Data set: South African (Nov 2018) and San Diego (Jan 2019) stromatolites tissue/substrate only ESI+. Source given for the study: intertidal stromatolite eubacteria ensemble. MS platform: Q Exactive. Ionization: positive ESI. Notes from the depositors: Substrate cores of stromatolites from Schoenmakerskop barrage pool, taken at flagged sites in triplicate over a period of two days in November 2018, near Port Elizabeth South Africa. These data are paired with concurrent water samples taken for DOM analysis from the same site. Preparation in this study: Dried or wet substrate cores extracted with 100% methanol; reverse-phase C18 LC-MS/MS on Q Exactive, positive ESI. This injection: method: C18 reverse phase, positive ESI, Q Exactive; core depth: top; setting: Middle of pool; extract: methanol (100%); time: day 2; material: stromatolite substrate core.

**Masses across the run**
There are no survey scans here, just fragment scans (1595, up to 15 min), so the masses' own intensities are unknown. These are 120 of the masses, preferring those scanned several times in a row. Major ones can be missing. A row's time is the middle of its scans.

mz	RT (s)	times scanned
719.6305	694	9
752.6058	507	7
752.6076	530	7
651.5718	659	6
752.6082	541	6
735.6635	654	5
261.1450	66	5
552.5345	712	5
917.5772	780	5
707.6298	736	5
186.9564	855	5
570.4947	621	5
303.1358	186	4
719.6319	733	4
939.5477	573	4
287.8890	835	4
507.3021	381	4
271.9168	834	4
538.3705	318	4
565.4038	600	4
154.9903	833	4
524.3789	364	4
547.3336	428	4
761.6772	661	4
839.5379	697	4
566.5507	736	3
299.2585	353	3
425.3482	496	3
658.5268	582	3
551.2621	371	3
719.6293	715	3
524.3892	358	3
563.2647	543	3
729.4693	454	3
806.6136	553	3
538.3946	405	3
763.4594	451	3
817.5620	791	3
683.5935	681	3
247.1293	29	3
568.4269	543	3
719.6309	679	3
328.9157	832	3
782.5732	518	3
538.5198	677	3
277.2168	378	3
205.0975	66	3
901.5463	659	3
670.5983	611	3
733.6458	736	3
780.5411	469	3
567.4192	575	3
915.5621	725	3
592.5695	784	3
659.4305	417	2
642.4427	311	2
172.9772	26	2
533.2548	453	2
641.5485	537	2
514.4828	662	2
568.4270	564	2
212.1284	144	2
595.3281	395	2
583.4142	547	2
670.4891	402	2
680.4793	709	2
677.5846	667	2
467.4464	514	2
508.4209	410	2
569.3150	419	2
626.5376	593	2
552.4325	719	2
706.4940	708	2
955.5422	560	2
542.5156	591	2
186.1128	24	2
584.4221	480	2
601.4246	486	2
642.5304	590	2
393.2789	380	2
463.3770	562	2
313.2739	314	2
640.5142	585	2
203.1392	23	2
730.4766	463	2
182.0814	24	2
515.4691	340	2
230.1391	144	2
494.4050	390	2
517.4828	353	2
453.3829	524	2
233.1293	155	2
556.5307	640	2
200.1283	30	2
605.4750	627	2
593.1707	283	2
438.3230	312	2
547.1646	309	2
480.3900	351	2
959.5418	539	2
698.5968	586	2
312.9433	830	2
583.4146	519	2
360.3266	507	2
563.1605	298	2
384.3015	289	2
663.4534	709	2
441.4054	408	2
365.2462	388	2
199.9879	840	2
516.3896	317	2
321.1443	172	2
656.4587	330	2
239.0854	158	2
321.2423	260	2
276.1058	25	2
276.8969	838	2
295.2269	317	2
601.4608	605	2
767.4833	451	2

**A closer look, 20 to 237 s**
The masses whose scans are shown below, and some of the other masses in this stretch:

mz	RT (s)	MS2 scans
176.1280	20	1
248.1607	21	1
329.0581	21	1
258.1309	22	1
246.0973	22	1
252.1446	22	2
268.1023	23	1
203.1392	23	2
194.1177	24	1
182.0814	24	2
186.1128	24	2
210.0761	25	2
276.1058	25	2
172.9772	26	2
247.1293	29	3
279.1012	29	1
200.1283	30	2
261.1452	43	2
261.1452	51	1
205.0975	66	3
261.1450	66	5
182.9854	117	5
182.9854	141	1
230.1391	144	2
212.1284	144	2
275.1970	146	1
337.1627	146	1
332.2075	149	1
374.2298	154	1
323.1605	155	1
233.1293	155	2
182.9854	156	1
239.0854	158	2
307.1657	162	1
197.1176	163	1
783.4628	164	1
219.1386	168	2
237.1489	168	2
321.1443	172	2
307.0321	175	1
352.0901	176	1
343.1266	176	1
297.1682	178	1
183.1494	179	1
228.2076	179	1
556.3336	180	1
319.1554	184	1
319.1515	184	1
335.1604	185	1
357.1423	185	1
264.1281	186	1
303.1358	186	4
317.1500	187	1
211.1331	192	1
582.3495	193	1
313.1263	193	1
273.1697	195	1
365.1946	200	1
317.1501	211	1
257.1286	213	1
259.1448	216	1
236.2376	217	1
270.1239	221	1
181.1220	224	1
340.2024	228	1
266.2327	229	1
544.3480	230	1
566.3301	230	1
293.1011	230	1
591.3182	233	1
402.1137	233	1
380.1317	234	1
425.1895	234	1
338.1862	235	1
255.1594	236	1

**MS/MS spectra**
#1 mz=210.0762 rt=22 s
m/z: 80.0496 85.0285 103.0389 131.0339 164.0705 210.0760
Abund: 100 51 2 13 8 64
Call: Fragment formulas: 131.0339 C5H7O4+, 85.0285 C4H5O2+, 80.0496 C5H6N+. The ion is C10H12NO4+.

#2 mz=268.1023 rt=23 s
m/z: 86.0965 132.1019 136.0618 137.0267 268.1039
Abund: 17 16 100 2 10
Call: Fragments with one fitting formula: 136.0618 C5H6N5+, 132.1019 C6H14NO2+, 86.0965 C5H12N+.

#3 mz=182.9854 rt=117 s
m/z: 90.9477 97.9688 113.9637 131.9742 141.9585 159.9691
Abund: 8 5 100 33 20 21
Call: Reads as inorganic or metal-containing ion.

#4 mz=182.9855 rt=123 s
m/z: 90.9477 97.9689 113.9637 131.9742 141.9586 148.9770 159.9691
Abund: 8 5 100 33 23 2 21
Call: Reads as inorganic or metal-containing ion.

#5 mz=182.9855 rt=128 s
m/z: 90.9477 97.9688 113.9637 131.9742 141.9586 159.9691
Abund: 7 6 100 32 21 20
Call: Reads as inorganic or metal-containing ion.

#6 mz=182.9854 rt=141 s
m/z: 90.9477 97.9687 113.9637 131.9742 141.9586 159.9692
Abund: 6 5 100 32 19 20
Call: Reads as inorganic or metal-containing ion.

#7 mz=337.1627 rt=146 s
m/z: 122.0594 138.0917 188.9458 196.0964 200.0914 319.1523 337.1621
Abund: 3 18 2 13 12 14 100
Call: Mass differences fit H2O to 319.1523. Fragments with one fitting formula: 138.0917 C8H12NO+.

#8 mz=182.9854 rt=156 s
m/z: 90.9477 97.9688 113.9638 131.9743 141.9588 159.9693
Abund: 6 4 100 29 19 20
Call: Reads as inorganic or metal-containing ion.

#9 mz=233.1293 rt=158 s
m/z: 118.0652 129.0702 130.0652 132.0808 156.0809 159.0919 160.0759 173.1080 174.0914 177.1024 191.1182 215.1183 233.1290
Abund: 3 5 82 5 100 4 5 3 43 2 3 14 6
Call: Mass differences fit H2O to 215.1183. Tentatively N-acetyl-l-tryptophanol, CC(=O)NC(CO)Cc1c[nH]c2ccccc12 (C13H16N2O2, [M+H]+).
Chance of each structure for C13H16N2O2 [M+H]+:
  0.62 N-acetyl-l-tryptophanol, CC(=O)NC(CO)Cc1c[nH]c2ccccc12
  0.38 not listed

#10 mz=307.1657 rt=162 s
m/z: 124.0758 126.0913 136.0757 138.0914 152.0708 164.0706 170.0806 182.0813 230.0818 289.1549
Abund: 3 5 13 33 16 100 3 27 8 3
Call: The ion is C16H23N2O4+.

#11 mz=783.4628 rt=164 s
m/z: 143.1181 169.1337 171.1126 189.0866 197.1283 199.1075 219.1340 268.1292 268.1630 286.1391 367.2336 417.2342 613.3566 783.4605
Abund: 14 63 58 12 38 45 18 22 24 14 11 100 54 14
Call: Ion C36H63N8O11+, likely [M+H]+ of C36H62N8O11; structure open.

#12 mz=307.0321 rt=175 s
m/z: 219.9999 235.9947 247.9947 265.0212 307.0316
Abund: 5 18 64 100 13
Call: Mass differences fit C2H2O to 265.0212. Ion formula probably C12H11N4O2S2+.

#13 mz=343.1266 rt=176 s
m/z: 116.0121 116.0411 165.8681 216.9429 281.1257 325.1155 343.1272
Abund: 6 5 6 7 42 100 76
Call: The ion is C16H20N2NaO5+. This ion alone may not settle the call.

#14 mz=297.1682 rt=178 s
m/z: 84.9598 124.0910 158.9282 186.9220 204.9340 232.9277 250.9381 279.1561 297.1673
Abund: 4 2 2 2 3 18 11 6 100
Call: Reads as inorganic or metal-containing ion.

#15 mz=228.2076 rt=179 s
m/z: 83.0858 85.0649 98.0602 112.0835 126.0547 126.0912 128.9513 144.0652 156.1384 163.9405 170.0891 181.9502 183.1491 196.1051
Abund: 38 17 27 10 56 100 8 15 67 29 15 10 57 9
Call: Mass differences fit C2H7N to 183.1491. Ion formula probably C12H26N3O+. This scan alone may not settle the call.

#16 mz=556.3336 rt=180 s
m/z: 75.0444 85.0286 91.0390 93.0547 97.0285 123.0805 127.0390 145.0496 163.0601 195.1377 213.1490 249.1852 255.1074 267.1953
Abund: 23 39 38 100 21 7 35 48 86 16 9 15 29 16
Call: Peaks explained: 163.0601 C6H11O5+, 145.0496 C6H9O4+, 93.0547 C3H9O3+. Ion C25H50NO12+, likely [M+NH4]+ of C25H46O12; structure open.

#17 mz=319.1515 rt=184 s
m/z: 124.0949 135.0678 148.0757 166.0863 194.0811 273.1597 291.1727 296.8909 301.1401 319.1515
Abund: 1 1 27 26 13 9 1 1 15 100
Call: Mass differences fit H2O to 301.1401. Ion formula probably C16H24NaO5+. This ion alone may not settle the call.

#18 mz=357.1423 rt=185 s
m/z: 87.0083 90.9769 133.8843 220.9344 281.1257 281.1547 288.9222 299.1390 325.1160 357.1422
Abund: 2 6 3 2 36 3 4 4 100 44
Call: Mass differences fit CH4O to 325.1160. Fragment formulas: 325.1160 C16H18N2NaO4+, 281.1257 C15H18N2NaO2+. Ion formula probably C17H22N2NaO5+.

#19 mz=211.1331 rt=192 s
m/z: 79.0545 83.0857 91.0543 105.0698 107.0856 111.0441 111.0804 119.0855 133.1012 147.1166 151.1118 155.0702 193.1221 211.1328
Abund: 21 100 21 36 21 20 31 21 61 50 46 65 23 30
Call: Mass differences fit H2O to 193.1221, C4H8 to 155.0702, C2H4O2 to 151.1118, CH2O2 + H2O to 147.1166. Fragments: 155.0702 C8H11O3+, 133.1012 C10H13+, 83.0857 C6H11+. [M+H]+ of C12H18O3, probably Jasmonic acid, CCC=CCC1C(=O)CCC1CC(=O)O.
Chance of each structure for C12H18O3 [M+H]+:
  0.78 Jasmonic acid, CCC=CCC1C(=O)CCC1CC(=O)O
  0.22 not listed

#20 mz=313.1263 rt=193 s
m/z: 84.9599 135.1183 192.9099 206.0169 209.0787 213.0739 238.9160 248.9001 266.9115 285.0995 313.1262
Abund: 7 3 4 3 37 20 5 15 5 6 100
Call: Ion C13H22NaO7+, likely [M+Na]+ of C13H22O7; structure open. This scan alone may not settle the call.
Chance of each structure for C13H22O7 [M+Na]+:
  0.10 COC(=O)CC(C)OC(=O)CC(C)OC(=O)CC(C)O
  0.03 4-[3-(5-hydroxypentanoyloxy)butanoyloxy]butanoic acid, CC(CC(=O)OCCCC(=O)O)OC(=O)CCCCO
  0.03 3-[3-(4-hydroxybutanoyloxy)pentanoyloxy]butanoic acid, CCC(CC(=O)OC(C)CC(=O)O)OC(=O)CCCO
  0.84 not listed

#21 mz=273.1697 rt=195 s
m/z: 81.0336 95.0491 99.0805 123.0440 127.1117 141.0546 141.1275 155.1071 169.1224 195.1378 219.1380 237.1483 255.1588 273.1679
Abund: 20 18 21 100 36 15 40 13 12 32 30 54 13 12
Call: Mass differences fit 2 H2O to 237.1483, 3 H2O to 219.1380, C5H8O4 to 141.1275, C6H10O4 to 127.1117. Assigned product ions: 237.1483 C14H21O3+, 123.0440 C7H7O2+. Ion C14H25O5+, likely [M+H]+ of C14H24O5; structure open.

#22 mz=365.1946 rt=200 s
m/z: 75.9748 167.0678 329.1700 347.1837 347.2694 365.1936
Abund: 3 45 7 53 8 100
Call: Mass differences fit H2O to 347.1837. Fragments: 347.1837 C18H28NaO5+, 167.0678 C7H12NaO3+. Ion formula probably C18H30NaO6+.
Chance of each structure for C18H30O6 [M+Na]+:
  0.14 2,3-Dinor-6-keto-prostaglandin F1 a, CCCCCC(O)C=CC1C(O)CC(O)C1CC(=O)CCC(=O)O
  0.86 not listed

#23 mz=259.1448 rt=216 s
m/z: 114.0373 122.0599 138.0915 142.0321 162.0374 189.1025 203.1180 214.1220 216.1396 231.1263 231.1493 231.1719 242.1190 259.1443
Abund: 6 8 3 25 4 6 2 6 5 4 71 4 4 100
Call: Fragments: 231.1493 C14H19N2O+, 214.1220 C14H16NO+, 189.1025 C11H13N2O+, 122.0599 C7H8NO+. The ion is C15H19N2O2+.

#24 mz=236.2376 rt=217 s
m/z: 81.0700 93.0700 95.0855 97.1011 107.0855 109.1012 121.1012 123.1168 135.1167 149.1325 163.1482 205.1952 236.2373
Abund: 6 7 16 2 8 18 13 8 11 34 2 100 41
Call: Fragments: 205.1952 C15H25+, 149.1325 C11H17+, 109.1012 C8H13+. The ion is C16H30N+.

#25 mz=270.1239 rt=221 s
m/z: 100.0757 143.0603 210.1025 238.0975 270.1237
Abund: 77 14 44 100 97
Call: Ion C15H16N3O2+, likely [M+H]+ of C15H15N3O2; structure open.

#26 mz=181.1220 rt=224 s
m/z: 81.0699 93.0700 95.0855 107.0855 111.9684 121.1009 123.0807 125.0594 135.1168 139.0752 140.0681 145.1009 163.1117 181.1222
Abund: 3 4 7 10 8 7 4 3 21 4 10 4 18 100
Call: Mass differences fit H2O to 163.1117, 2 H2O to 145.1009, CH2O2 to 135.1168, C2H4O2 to 121.1009. [M+H]+ of C11H16O2, probably Dihydroactinidiolide, CC1(C)CCCC2(C)OC(=O)C=C12.
Chance of each structure for C11H16O2 [M+H]+:
  0.82 Dihydroactinidiolide, CC1(C)CCCC2(C)OC(=O)C=C12
  0.18 not listed

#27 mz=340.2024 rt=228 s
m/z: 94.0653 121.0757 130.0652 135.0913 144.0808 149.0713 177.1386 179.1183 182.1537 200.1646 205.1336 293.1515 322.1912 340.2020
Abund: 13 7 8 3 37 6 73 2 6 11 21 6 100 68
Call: Ion C20H26N3O2+, likely [M+H]+ of C20H25N3O2; structure open. Class: Indoles and derivatives.

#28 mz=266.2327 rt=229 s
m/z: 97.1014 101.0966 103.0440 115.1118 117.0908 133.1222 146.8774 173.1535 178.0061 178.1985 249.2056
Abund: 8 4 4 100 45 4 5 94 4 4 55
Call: Mass differences fit NH3 to 249.2056. [M+NH4]+ of C13H28O4, probably Tri(propylene glycol) butyl ether, CCCCOCC(C)OCC(C)OCC(C)O. Class: Organooxygen compounds.
Chance of each structure for C13H28O4 [M+NH4]+:
  0.71 Tri(propylene glycol) butyl ether, CCCCOCC(C)OCC(C)OCC(C)O
  0.08 3-[3-(3-butoxypropoxy)propoxy]propan-1-ol, CCCCOCCCOCCCOCCCO
  0.21 not listed

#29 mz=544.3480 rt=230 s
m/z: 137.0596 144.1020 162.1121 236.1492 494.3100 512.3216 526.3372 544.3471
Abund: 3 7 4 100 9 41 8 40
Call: Mass differences fit CH4O to 512.3216. Fragments with one fitting formula: 144.1020 C7H14NO2+. Candidate ion formulas, none certain: C28H50NO9+, score 0.90. Top candidate: [M+H]+ of C28H49NO9.

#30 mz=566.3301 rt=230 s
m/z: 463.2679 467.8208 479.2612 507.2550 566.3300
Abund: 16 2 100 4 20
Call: Candidate ion formulas, none certain: C34H48NO4S+, score 0.56.

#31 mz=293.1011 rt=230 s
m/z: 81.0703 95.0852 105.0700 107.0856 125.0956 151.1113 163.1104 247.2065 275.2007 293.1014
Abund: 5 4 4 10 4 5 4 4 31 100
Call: Fragments with one fitting formula: 107.0856 C8H11+, 105.0700 C8H9+, 95.0852 C7H11+, 81.0703 C6H9+.

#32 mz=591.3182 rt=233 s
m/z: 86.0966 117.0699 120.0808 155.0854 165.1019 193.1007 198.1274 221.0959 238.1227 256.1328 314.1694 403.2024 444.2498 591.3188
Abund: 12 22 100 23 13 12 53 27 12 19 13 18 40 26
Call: Ion formula probably C33H43N4O6+.

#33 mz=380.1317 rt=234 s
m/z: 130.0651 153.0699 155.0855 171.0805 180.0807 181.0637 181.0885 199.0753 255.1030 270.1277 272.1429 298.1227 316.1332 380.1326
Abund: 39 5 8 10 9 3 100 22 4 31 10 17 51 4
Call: Fragments with one fitting formula: 155.0855 C12H11+, 130.0651 C9H8N+. Candidate ion formulas, none certain: C22H22NO3S+, score 0.61. Top candidate: [M+H]+ of C22H21NO3S.

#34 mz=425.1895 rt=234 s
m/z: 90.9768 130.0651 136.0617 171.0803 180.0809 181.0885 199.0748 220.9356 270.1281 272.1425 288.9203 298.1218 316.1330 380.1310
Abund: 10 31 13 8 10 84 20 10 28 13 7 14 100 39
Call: Mass differences fit C2H7N to 380.1310. Fragments with one fitting formula: 136.0617 C5H6N5+, 130.0651 C9H8N+.

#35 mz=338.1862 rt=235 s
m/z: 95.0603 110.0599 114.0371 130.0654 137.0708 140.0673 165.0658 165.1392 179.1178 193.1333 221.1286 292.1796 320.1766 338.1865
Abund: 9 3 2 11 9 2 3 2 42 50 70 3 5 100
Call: Assigned ions: 221.1286 C12H17N2O2+, 193.1333 C11H17N2O+, 179.1178 C10H15N2O+. Ion C20H24N3O2+, likely [M+H]+ of C20H23N3O2; structure open.

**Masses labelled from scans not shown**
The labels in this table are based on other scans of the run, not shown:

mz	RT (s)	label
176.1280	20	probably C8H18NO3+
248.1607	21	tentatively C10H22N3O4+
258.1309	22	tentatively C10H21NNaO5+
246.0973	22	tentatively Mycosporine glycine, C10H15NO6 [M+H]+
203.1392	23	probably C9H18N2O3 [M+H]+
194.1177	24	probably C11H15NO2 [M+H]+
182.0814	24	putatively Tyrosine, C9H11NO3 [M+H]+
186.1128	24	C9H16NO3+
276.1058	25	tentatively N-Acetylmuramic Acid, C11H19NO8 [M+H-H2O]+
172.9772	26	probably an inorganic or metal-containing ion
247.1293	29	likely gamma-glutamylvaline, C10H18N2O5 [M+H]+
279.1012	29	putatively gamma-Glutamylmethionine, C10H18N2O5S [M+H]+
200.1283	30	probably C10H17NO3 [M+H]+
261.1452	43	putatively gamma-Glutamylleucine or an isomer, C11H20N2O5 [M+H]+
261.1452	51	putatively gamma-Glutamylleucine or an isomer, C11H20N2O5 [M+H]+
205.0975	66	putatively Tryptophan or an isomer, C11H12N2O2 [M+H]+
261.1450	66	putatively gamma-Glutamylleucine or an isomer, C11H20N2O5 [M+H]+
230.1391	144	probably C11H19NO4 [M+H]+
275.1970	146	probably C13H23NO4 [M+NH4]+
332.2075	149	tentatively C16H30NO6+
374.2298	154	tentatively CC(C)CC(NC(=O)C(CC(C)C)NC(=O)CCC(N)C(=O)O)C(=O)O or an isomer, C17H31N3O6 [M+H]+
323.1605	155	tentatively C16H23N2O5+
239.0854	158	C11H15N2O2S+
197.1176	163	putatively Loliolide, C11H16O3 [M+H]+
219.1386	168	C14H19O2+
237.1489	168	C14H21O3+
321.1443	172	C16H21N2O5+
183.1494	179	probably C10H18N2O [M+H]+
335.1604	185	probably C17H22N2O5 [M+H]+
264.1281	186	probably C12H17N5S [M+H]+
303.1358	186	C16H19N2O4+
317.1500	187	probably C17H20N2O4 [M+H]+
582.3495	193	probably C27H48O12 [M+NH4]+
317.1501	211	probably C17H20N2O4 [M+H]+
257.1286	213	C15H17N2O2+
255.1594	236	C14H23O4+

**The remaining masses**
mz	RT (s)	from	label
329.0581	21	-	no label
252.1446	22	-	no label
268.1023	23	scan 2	no label
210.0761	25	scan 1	C10H12NO4+
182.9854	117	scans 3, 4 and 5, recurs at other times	probably an inorganic or metal-containing ion (perhaps background, or a peak's tail)
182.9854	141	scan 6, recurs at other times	probably an inorganic or metal-containing ion (perhaps background, or a peak's tail)
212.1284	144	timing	probably [M+H-H2O]+ of the molecule that gives 230.1391 (C11H19NO4)
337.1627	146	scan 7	no label
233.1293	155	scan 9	tentatively N-acetyl-l-tryptophanol, C13H16N2O2 [M+H]+
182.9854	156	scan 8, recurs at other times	probably an inorganic or metal-containing ion (perhaps background, or a peak's tail)
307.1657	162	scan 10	C16H23N2O4+
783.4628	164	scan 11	probably C36H62N8O11 [M+H]+
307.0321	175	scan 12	tentatively C12H11N4O2S2+
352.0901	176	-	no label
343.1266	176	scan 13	probably C16H20N2NaO5+
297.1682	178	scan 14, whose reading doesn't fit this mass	no label
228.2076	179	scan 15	tentatively C12H26N3O+
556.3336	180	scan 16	probably C25H46O12 [M+NH4]+
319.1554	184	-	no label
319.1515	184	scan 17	tentatively C16H24NaO5+
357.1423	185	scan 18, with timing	probably [M+Na]+ of the molecule that gives 335.1604 (C17H22N2O5)
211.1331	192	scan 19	likely Jasmonic acid, C12H18O3 [M+H]+
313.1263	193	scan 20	probably C13H22O7 [M+Na]+
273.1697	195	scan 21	probably C14H24O5 [M+H]+
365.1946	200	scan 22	tentatively C18H30NaO6+
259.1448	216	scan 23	C15H19N2O2+
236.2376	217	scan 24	C16H30N+
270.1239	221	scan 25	probably C15H15N3O2 [M+H]+
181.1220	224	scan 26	likely Dihydroactinidiolide, C11H16O2 [M+H]+
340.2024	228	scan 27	probably C20H25N3O2 [M+H]+
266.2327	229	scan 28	likely Tri(propylene glycol) butyl ether, C13H28O4 [M+NH4]+, usually a lab contaminant
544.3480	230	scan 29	no label
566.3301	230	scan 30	no label
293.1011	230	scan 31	no label
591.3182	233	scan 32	tentatively C33H43N4O6+
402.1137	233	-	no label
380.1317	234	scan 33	no label
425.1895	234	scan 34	no label
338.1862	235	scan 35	probably C20H23N3O2 [M+H]+

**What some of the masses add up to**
- At 144 s, 2 masses probably come from one molecule, C11H19NO4: 230.1391 [M+H]+ and 212.1284 [M+H-H2O]+.
- At 185 s, 2 masses probably come from one molecule, C17H22N2O5: 335.1604 [M+H]+ and 357.1423 [M+Na]+.